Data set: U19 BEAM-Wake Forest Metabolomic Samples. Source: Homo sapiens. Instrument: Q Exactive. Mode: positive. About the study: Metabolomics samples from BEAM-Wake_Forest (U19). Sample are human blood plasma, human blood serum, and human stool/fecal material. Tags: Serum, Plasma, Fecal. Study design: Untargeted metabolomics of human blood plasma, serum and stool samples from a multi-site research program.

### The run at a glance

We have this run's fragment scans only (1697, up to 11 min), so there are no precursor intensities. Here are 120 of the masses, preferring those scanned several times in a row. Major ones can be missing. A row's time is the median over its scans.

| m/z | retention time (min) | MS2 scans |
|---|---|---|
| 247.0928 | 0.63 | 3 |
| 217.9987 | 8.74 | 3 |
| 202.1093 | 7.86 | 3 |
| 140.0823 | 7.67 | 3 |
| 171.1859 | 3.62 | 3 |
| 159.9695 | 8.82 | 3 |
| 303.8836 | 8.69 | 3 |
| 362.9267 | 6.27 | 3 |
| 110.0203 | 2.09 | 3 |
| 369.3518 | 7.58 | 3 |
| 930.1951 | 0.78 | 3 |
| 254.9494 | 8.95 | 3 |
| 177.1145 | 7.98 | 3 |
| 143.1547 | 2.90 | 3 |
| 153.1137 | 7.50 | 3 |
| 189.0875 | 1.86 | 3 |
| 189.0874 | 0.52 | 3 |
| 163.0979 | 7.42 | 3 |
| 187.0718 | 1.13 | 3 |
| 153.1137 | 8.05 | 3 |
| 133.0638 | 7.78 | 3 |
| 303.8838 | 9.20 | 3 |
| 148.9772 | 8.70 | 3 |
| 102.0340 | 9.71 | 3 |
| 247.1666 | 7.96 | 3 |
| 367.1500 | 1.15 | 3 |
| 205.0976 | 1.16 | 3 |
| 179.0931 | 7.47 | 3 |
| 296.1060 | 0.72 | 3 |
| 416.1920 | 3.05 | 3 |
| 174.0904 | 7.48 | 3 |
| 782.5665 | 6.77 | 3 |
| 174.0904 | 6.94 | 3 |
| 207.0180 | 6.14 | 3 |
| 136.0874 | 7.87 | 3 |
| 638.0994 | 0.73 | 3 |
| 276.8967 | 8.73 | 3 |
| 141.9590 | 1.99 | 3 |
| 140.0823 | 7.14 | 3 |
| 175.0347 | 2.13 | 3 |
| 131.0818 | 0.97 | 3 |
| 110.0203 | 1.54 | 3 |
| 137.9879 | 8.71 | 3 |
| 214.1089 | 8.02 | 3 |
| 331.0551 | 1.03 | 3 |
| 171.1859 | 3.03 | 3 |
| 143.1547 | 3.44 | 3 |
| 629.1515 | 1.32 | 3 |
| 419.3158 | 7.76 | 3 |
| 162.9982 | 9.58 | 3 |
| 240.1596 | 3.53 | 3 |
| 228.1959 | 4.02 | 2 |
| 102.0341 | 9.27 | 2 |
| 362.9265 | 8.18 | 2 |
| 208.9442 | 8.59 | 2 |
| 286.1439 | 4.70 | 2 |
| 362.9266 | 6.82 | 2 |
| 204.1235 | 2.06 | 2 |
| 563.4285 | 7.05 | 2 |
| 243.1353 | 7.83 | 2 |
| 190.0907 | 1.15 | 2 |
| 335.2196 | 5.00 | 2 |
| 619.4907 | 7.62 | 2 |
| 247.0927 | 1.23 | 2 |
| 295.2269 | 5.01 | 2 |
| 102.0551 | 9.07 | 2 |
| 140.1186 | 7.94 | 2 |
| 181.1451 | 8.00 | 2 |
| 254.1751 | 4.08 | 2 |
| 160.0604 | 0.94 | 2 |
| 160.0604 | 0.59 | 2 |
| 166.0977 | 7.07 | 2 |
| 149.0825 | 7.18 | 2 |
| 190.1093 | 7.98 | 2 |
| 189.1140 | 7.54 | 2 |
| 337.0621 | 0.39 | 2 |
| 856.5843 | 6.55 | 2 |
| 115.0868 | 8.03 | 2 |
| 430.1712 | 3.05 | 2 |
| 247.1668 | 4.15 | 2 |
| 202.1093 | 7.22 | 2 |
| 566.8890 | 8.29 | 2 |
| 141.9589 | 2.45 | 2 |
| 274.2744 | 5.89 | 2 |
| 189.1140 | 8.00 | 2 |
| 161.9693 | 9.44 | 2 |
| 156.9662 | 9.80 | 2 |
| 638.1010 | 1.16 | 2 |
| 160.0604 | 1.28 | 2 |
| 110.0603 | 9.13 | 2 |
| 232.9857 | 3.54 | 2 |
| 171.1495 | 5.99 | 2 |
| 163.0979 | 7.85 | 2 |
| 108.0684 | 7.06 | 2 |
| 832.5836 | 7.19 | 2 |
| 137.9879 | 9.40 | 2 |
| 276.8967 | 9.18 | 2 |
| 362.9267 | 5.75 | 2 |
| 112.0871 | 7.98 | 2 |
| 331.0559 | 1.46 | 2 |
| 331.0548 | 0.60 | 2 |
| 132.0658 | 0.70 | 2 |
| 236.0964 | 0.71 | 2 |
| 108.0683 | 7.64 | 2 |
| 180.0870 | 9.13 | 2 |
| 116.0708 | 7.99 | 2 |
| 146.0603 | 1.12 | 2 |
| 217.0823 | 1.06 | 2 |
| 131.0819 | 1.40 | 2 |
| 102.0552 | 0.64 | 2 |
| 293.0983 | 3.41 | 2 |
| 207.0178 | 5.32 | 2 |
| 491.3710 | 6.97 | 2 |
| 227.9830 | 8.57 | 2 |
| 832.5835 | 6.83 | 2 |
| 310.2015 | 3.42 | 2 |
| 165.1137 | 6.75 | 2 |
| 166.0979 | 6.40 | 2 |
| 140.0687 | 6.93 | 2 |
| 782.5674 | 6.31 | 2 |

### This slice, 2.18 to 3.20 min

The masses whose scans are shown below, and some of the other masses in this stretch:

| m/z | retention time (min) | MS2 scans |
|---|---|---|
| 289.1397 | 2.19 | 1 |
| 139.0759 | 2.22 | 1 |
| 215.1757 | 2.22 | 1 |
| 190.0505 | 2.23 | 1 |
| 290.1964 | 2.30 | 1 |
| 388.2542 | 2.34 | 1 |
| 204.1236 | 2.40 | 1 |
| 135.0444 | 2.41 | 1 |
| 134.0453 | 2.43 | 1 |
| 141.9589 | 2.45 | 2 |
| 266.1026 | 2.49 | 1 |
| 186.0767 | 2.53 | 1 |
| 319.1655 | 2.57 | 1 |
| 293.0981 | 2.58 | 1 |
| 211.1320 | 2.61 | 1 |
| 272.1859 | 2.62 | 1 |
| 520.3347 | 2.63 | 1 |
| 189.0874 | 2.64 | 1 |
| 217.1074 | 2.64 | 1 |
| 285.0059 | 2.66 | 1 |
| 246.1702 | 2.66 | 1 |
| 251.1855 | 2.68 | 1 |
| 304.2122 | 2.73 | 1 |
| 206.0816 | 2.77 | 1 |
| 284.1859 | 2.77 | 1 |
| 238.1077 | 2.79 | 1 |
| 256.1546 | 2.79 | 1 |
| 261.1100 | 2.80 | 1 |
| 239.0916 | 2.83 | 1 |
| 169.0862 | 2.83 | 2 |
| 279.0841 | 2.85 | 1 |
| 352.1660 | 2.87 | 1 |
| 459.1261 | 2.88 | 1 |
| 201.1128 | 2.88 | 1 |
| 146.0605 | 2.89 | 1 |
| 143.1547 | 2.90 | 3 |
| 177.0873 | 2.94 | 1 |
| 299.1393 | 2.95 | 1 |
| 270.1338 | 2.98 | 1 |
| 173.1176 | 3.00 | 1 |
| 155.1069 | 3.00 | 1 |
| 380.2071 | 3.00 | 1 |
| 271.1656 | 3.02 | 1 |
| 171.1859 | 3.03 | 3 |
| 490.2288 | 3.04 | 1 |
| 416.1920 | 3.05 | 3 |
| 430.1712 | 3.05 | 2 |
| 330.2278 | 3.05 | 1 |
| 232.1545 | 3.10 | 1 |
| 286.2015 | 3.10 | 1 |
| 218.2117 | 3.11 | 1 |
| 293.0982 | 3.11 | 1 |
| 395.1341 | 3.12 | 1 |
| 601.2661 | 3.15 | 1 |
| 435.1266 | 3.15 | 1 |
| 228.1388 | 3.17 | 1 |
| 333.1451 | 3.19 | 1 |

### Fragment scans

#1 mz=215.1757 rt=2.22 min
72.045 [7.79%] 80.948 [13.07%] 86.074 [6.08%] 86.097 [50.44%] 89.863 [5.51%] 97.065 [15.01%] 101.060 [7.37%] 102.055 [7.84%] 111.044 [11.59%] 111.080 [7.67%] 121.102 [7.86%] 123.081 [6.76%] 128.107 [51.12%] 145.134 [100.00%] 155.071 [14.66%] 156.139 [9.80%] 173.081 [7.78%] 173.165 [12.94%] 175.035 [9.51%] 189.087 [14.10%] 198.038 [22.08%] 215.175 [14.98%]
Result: Likely formula C11H22N2O2 ([M+H]+, ion C11H23N2O2+). (p = 0.94). Likely class: Carboxylic acids and derivatives.
Peaks: 215.175 C11H23N2O2+ (precursor); 173.165 C9H21N2O+ (C2H2O lost); 156.139 C9H18NO+ (C2H5NO lost); 145.134 C7H17N2O+ (C4H6O lost); 128.107 C7H14NO+ (C4H9NO lost); 123.081 C8H11O+; 121.102 C9H13+; 111.080 C7H11O+; 111.044 C6H7O2+; 102.055 C4H8NO2+; 101.060 C5H9O2+; 97.065 C6H9O+; 86.097 C5H12N+; 72.045 C3H6NO+
Structure candidates for C11H22N2O2 [M+H]+, most likely first: CCCC(=O)NCCCCCNC(C)=O (in silico), p=20%; none of these, p=80%

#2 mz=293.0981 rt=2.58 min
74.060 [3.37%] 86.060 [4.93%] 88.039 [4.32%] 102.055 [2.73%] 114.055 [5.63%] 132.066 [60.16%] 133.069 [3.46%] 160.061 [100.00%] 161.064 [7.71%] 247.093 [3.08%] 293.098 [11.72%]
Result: Putatively EDTA (C10H16N2O8, [M+H]+): O=C(O)CN(CCN(CC(=O)O)CC(=O)O)CC(=O)O. Class: Carboxylic acids and derivatives.
Peaks: 293.098 C10H17N2O8+ (precursor); 247.093 C9H15N2O6+ (CH2O2 lost); 160.061 C6H10NO4+ from *CCN(CC(=O)O)CC(=O)O; 132.066 C5H10NO3+; 114.055 C5H8NO2+; 102.055 C4H8NO2+; 88.039 C3H6NO2+; 86.060 C4H8NO+; 74.060 C3H8NO+

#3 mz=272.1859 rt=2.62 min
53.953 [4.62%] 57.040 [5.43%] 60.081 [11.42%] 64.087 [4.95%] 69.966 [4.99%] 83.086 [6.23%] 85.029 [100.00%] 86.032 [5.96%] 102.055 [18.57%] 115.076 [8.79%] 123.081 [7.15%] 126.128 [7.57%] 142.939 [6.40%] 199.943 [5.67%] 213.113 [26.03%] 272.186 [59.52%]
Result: acylcarnitine; CAR 7:1; C14H25NO4; [M+H]+.
Peaks: 272.186 C14H26NO4+ (precursor); 213.113 C11H17O4+ (C3H9N lost); 126.128 C8H16N+; 123.081 C8H11O+; 115.076 C6H11O2+; 102.055 C4H8NO2+; 85.029 C4H5O2+; 83.086 C6H11+; 60.081 C3H10N+

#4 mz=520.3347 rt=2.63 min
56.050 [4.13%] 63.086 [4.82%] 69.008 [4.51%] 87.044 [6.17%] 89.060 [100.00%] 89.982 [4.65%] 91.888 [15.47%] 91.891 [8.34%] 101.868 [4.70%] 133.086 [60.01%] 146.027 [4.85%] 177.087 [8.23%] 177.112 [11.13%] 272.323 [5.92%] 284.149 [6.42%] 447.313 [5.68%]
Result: C22H46O12, seen as [M+NH4]+; assigned to undecaethylene glycol, OCCOCCOCCOCCOCCOCCOCCOCCOCCOCCOCCO. (p = 0.92). Likely class: Organooxygen compounds.
Peaks: 284.149 C14H22NO5+; 177.112 C8H17O4+ from *CCOCCOCCOCCO; 133.086 C6H13O3+ from *CCOCCOCCO; 89.060 C4H9O2+ from *CCOCCO; 87.044 C4H7O2+
Structure candidates for C22H46O12 [M+NH4]+, most likely first: undecaethylene glycol, OCCOCCOCCOCCOCCOCCOCCOCCOCCOCCOCCO, p=92%; none of these, p=8%

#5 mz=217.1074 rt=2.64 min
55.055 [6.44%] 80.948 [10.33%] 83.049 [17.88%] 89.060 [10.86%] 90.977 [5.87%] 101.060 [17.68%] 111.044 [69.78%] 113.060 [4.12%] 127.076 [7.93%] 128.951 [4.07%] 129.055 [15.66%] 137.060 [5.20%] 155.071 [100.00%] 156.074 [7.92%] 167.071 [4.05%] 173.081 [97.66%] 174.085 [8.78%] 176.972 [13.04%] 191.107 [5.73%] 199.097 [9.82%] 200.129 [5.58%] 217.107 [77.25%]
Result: Composition C10H17O5+; not identified further. (p = 0.99).
Peaks: 217.107 C10H17O5+ (precursor); 199.097 C10H15O4+ (H2O lost); 173.081 C8H13O4+ (C2H4O lost); 167.071 C9H11O3+; 155.071 C8H11O3+ (C2H6O2 lost); 137.060 C8H9O2+; 129.055 C6H9O3+ (C4H8O2 lost); 127.076 C7H11O2+ (C3H6O3 lost); 113.060 C6H9O2+; 111.044 C6H7O2+; 101.060 C5H9O2+; 89.060 C4H9O2+; 83.049 C5H7O+; 55.055 C4H7+

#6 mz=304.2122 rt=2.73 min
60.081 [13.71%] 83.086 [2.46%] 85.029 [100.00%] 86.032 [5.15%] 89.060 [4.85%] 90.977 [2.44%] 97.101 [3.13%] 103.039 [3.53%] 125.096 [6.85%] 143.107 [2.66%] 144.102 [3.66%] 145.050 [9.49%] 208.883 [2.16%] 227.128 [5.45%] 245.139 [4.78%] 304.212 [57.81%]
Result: CAR 8:0;O, C15H29NO5, [M+H]+; acylcarnitine by its class-specific fragments. Only the carbons, unsaturation and extra oxygens of the chain are known.
Peaks: 304.212 C15H30NO5+ (precursor); 245.139 C12H21O5+ (C3H9N lost); 227.128 C12H19O4+; 145.050 C6H9O4+; 125.096 C8H13O+; 89.060 C4H9O2+; 85.029 C4H5O2+; 60.081 C3H10N+

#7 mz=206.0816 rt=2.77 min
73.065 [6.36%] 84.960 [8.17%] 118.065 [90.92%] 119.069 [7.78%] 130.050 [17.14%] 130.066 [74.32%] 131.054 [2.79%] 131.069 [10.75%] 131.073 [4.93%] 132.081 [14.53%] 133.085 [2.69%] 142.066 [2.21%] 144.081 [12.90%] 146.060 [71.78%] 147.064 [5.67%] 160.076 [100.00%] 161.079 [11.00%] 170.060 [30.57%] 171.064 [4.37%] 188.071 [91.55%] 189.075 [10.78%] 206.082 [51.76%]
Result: C11H11NO3, seen as [M+H]+. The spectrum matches Indolelactic acid, c12ccccc1[nH]cc2CC(O)C(=O)O (MSI level 2). Belongs to Organoheterocyclic compounds / Indoles and derivatives.
Peaks: 206.082 C11H12NO3+ (precursor); 188.071 C11H10NO2+ (H2O lost); 170.060 C11H8NO+ (2 H2O lost); 160.076 C10H10NO+ (CH2O2 lost); 146.060 C9H8NO+ (C2H4O2 lost); 144.081 C10H10N+ (CH2O3 lost); 142.066 C10H8N+ (CH2O2 + H2O lost); 132.081 C9H10N+ from *Cc1c[nH]c2ccccc12; 130.066 C9H8N+ indolylmethyl (quinolinium); 118.065 C8H8N+ from *c1c[nH]c2ccccc12

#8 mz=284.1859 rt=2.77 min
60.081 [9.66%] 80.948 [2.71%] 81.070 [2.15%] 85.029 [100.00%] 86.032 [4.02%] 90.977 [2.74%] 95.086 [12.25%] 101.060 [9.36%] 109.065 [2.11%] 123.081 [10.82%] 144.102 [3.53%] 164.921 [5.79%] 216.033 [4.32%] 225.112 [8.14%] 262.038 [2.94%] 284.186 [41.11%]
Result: acylcarnitine; CAR 8:2; C15H25NO4; [M+H]+.
Peaks: 284.186 C15H26NO4+ (precursor); 225.112 C12H17O4+ (C3H9N lost); 123.081 C8H11O+; 101.060 C5H9O2+; 95.086 C7H11+; 85.029 C4H5O2+; 60.081 C3H10N+

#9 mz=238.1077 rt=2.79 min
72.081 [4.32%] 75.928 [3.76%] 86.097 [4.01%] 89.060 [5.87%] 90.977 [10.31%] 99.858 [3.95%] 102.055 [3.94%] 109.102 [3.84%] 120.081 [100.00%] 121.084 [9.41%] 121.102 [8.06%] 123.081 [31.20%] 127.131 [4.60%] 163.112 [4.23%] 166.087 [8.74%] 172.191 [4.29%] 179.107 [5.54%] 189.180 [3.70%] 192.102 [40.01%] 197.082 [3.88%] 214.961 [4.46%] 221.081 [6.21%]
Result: Composition C12H16NO4+; not identified further. (p = 1.00). Likely class: Carboxylic acids and derivatives.
Peaks: 221.081 C12H13O4+ (NH3 lost); 192.102 C11H14NO2+ (CH2O2 lost); 179.107 C11H15O2+ (CHNO2 lost); 166.087 C9H12NO2+ (C3H4O2 lost); 163.112 C11H15O+ (CHNO3 lost); 123.081 C8H11O+; 121.102 C9H13+; 120.081 C8H10N+; 89.060 C4H9O2+; 86.097 C5H12N+; 72.081 C4H10N+

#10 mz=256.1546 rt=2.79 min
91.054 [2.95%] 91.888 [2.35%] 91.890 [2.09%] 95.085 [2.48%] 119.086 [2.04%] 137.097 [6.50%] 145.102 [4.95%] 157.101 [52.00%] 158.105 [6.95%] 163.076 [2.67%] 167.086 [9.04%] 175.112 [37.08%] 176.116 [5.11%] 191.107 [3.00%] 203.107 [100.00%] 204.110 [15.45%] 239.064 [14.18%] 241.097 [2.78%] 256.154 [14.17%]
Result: Likely formula C13H18O4 ([M+NH4]+, ion C13H22NO4+). (p = 0.95).
Peaks: 256.154 C13H22NO4+ (precursor); 203.107 C13H15O2+ (2 H2O + NH3 lost); 175.112 C12H15O+; 167.086 C13H11+; 157.101 C12H13+; 145.102 C11H13+; 137.097 C9H13O+

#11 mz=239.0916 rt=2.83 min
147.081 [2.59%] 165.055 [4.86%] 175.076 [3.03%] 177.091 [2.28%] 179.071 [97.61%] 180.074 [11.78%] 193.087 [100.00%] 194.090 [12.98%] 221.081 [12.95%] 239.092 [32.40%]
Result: Composition C12H15O5+; not identified further. (p = 1.00).
Peaks: 239.092 C12H15O5+ (precursor); 221.081 C12H13O4+ (H2O lost); 193.087 C11H13O3+ (CH2O2 lost); 179.071 C10H11O3+ (C2H4O2 lost); 165.055 C9H9O3+ (C3H6O2 lost)

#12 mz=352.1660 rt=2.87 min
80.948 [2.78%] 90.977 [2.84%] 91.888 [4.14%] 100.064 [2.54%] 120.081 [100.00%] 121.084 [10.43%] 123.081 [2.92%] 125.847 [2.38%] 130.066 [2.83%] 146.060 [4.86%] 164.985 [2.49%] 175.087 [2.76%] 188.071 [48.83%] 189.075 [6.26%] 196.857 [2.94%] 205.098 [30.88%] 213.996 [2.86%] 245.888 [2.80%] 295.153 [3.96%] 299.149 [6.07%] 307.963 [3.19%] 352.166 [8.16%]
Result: C20H21N3O3, seen as [M+H]+. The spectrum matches H-phe-trp-oh, NC(Cc1ccccc1)C(=O)NC(Cc1c[nH]c2ccccc12)C(=O)O (MSI level 2). No standard was run, so an isomer is possible. Class: Organic acids and derivatives / Carboxylic acids and derivatives.
Peaks: 352.166 C20H22N3O3+ (precursor); 205.098 C11H13N2O2+ from *NC(Cc1c[nH]c2ccccc12)C(=O)O; 188.071 C11H10NO2+ from *C(Cc1c[nH]c2ccccc12)C(=O)O; 175.087 C10H11N2O+; 146.060 C9H8NO+; 130.066 C9H8N+ indolylmethyl (quinolinium); 120.081 C8H10N+ phenylalanine immonium

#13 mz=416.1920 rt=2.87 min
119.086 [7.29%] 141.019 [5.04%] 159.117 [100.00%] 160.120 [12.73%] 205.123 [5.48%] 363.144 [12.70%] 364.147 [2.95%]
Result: Likely formula C19H26O9 ([M+NH4]+, ion C19H30NO9+). (p = 0.99).
Peaks: 363.144 C19H23O7+ (2 H2O + NH3 lost); 205.123 C13H17O2+; 159.117 C12H15+; 141.019 C6H5O4+; 119.086 C9H11+

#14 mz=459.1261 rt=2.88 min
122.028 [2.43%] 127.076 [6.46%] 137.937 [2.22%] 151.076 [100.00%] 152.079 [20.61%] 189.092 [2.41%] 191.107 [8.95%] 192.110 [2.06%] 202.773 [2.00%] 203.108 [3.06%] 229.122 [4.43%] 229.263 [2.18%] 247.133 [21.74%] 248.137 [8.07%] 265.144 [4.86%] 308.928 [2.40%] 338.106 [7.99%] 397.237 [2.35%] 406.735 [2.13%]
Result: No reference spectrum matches. Tentative formulas, best first: C19H27N2O7S2+ 0.22. By mass alone: 151.076 C9H11O2+, 127.076 C7H11O2+.

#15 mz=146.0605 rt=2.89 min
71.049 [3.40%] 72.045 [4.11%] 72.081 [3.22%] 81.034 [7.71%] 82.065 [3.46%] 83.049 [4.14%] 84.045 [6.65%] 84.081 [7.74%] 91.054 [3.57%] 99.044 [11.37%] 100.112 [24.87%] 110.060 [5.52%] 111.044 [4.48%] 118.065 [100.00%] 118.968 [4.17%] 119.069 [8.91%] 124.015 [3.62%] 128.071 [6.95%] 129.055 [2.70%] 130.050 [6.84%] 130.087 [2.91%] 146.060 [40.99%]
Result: Composition C9H8NO+; not identified further. (p = 0.90).
Peaks: 146.060 C9H8NO+ (precursor); 118.065 C8H8N+ (CO lost); 81.034 C5H5O+ (C4H3N lost)

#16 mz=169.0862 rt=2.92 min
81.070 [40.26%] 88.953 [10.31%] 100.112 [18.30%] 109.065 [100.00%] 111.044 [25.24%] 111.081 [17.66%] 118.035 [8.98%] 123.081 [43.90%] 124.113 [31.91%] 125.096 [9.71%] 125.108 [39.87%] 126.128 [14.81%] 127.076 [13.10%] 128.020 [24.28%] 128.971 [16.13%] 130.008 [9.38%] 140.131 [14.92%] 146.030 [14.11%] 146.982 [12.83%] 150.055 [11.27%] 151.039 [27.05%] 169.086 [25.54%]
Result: Likely formula C9H12O3 ([M+H]+, ion C9H13O3+). (p = 0.92).
Peaks: 169.086 C9H13O3+ (precursor); 127.076 C7H11O2+ (C2H2O lost); 125.096 C8H13O+ (CO2 lost); 123.081 C8H11O+ (CH2O2 lost); 111.081 C7H11O+ (C2H2O2 lost); 111.044 C6H7O2+ (C3H6O lost); 109.065 C7H9O+ (C2H4O2 lost); 81.070 C6H9+ (C3H4O3 lost)
Structure candidates for C9H12O3 [M+H]+, most likely first: 3,5-dimethyl-5-(2-oxopropyl)furan-2-one, CC(=O)CC1(C)C=C(C)C(=O)O1, p=10%; 3-methyl-2-(3-oxobutyl)-2H-furan-5-one, CC(=O)CCC1OC(=O)C=C1C, p=9%; CC(=O)CCC1=C(C)COC1=O (in silico), p=6%; none of these, p=75%

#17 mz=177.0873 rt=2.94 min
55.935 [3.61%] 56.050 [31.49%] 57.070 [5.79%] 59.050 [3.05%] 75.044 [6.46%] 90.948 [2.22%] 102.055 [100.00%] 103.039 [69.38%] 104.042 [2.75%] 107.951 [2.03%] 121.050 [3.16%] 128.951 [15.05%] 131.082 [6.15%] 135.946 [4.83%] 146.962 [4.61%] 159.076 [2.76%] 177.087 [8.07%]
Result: Likely formula C6H12N2O4 ([M+H]+, ion C6H13N2O4+). (p = 0.97). Likely class: Carboxylic acids and derivatives.
Peaks: 177.087 C6H13N2O4+ (precursor); 131.082 C5H11N2O2+ (CH2O2 lost); 103.039 C4H7O3+ (C2H6N2O lost); 102.055 C4H8NO2+ (C2H5NO2 lost); 75.044 C3H7O2+; 57.070 C4H9+; 56.050 C3H6N+
Structure candidates for C6H12N2O4 [M+H]+, most likely first: Ethylenediaminediacetic acid, O=C(O)CNCCNCC(=O)O, p=49%; 2-amino-4-(2-aminoacetyl)oxybutanoic acid, NCC(=O)OCCC(N)C(=O)O, p=6%; none of these, p=45%

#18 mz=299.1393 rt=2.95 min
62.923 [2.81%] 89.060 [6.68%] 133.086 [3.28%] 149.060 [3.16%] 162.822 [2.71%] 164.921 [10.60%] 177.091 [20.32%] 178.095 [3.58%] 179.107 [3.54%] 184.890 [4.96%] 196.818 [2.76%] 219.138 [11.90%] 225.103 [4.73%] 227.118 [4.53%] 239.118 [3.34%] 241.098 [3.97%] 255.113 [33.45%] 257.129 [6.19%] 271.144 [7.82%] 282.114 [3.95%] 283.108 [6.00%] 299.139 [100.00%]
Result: Likely formula C17H18N2O3 ([M+H]+, ion C17H19N2O3+). (p = 0.92).
Peaks: 299.139 C17H19N2O3+ (precursor); 283.108 C16H15N2O3+ (CH4 lost); 271.144 C16H19N2O2+ (CO lost); 257.129 C15H17N2O2+ (C2H2O lost); 255.113 C15H15N2O2+ (C2H4O lost); 241.098 C14H13N2O2+ (C3H6O lost); 239.118 C15H15N2O+ (C2H4O2 lost); 227.118 C14H15N2O+ (C3H4O2 lost); 225.103 C14H13N2O+ (C3H6O2 lost); 179.107 C11H15O2+; 177.091 C11H13O2+; 149.060 C9H9O2+
Structure candidates for C17H18N2O3 [M+H]+, most likely first: COc1c2c(cc3c(C)cc(=O)n(C)c13)c(C)cc(=O)n2C, p=18%; COc1cc2c(cc1OC)C(=Cc1[nH]c(C)cc1C)C(=O)N2, p=6%; none of these, p=76%

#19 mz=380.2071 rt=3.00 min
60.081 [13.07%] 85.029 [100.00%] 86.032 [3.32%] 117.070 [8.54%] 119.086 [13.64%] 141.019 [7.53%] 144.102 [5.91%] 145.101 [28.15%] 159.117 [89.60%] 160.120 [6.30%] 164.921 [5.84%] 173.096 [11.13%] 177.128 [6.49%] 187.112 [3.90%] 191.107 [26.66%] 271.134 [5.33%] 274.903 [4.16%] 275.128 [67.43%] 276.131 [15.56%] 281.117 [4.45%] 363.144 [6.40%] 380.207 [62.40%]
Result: Best ion formula, uncertain: C20H30NO6+. (p = 0.75).
Peaks: 380.207 C20H30NO6+ (precursor); 281.117 C18H17O3+; 275.128 C16H19O4+; 271.134 C17H19O3+; 191.107 C12H15O2+; 177.128 C12H17O+; 173.096 C12H13O+; 159.117 C12H15+; 145.101 C11H13+; 144.102 C7H14NO2+; 141.019 C6H5O4+; 119.086 C9H11+; 117.070 C9H9+; 85.029 C4H5O2+; 60.081 C3H10N+

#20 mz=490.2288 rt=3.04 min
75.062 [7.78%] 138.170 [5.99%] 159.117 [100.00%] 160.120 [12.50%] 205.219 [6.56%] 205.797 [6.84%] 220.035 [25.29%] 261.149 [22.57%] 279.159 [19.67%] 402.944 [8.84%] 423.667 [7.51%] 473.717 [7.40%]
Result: Best ion formula, uncertain: C22H36NO11+. Another ion of the same compound would help confirm this. (p = 0.55).
Peaks: 279.159 C16H23O4+; 261.149 C16H21O3+; 159.117 C12H15+

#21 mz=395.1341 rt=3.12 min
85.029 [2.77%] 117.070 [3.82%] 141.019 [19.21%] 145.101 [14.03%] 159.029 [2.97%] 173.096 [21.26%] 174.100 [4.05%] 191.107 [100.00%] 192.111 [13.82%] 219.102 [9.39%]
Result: Composition C19H23O9+; not identified further. (p = 0.92).
Peaks: 219.102 C13H15O3+; 191.107 C12H15O2+; 173.096 C12H13O+; 145.101 C11H13+; 141.019 C6H5O4+
Structure candidates for C19H24O10 [M+H-H2O]+, most likely first: CC(Cc1ccc(C(C)C(=O)OC2OC(C(=O)O)C(O)C(O)C2O)cc1)C(=O)O, p=30%; none of these, p=70%

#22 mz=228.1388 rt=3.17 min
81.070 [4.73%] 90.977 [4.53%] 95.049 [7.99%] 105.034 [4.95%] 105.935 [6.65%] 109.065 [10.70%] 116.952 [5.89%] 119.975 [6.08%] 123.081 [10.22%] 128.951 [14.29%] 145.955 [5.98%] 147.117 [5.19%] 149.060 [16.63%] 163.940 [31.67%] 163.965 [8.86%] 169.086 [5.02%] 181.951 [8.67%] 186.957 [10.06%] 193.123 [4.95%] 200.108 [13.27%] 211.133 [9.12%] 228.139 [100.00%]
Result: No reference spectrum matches. No formula scored well. Neutral losses: C2H4 to 200.108. By mass alone: 147.117 C11H15+, 123.081 C8H11O+, 109.065 C7H9O+, 95.049 C6H7O+, 81.070 C6H9+.

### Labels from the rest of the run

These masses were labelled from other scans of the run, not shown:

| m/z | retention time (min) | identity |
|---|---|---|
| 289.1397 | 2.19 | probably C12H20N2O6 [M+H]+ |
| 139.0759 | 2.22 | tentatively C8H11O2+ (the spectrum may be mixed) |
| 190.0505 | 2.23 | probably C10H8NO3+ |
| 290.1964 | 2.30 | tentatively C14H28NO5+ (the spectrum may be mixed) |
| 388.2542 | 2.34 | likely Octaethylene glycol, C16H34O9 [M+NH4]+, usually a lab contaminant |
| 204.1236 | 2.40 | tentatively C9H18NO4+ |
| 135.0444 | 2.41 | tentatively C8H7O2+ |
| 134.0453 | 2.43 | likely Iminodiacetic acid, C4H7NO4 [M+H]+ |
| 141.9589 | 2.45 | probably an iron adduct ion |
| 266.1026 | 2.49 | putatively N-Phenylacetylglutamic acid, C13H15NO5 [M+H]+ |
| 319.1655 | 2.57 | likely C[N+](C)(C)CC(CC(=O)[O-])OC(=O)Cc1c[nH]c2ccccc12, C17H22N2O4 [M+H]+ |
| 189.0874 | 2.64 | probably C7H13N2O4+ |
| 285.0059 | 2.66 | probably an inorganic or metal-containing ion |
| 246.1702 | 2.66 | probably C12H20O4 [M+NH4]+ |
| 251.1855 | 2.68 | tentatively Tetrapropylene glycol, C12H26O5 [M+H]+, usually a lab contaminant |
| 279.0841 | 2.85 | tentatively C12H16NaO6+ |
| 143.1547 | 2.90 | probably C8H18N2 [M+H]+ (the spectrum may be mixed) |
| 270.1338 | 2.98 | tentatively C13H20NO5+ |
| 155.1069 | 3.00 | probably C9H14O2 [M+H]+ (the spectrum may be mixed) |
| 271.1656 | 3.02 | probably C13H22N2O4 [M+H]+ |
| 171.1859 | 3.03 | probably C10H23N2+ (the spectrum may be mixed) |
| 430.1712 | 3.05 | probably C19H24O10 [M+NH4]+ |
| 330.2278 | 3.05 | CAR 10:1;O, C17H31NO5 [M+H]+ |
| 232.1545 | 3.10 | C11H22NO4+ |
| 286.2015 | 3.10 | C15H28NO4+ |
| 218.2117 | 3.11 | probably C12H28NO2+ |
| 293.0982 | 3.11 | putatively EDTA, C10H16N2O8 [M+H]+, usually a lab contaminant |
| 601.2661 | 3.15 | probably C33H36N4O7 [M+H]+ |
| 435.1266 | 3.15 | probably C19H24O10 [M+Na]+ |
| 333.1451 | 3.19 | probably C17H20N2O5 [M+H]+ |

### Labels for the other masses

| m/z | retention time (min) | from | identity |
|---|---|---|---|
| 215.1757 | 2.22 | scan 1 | probably C11H22N2O2 [M+H]+ |
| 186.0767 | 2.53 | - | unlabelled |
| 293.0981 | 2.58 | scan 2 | putatively EDTA, C10H16N2O8 [M+H]+, usually a lab contaminant |
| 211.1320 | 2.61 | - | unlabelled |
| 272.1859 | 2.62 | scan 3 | CAR 7:1, C14H25NO4 [M+H]+ |
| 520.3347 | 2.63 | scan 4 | undecaethylene glycol, C22H46O12 [M+NH4]+, usually a lab contaminant |
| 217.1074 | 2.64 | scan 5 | C10H17O5+ |
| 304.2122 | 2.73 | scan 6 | CAR 8:0;O, C15H29NO5 [M+H]+ |
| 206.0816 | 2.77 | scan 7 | putatively Indolelactic acid, C11H11NO3 [M+H]+ |
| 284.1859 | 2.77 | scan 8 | CAR 8:2, C15H25NO4 [M+H]+ |
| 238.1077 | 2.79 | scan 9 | C12H16NO4+ |
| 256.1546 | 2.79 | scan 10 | probably C13H18O4 [M+NH4]+ |
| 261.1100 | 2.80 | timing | probably [M+Na]+ of the molecule that gives 256.1546 (C13H18O4) |
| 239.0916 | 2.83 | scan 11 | C12H15O5+ |
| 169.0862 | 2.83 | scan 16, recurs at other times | probably C9H12O3 [M+H]+ (perhaps background, or a peak's tail) |
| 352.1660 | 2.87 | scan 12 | putatively H-phe-trp-oh, C20H21N3O3 [M+H]+ |
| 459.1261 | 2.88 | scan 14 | unlabelled |
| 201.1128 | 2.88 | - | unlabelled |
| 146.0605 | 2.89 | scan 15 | C9H8NO+ |
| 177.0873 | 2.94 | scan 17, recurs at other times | probably C6H12N2O4 [M+H]+ (perhaps background, or a peak's tail) |
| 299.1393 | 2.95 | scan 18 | probably C17H18N2O3 [M+H]+ |
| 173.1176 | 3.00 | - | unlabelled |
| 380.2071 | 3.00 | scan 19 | tentatively C20H30NO6+ |
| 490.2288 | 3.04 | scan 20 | tentatively C22H36NO11+ |
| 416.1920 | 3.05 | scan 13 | probably C19H26O9 [M+NH4]+ |
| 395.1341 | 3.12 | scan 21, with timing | probably [M+H-H2O]+ of the molecule that gives 430.1712 (C19H24O10) |
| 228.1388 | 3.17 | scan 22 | unlabelled |

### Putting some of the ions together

- At 2.79 min, 2 masses probably come from one molecule, C13H18O4: 256.1546 [M+NH4]+ and 261.1100 [M+Na]+.
- At 3.05 min, 2 masses probably come from one molecule, C19H24O10: 430.1712 [M+NH4]+ and 395.1341 [M+H-H2O]+.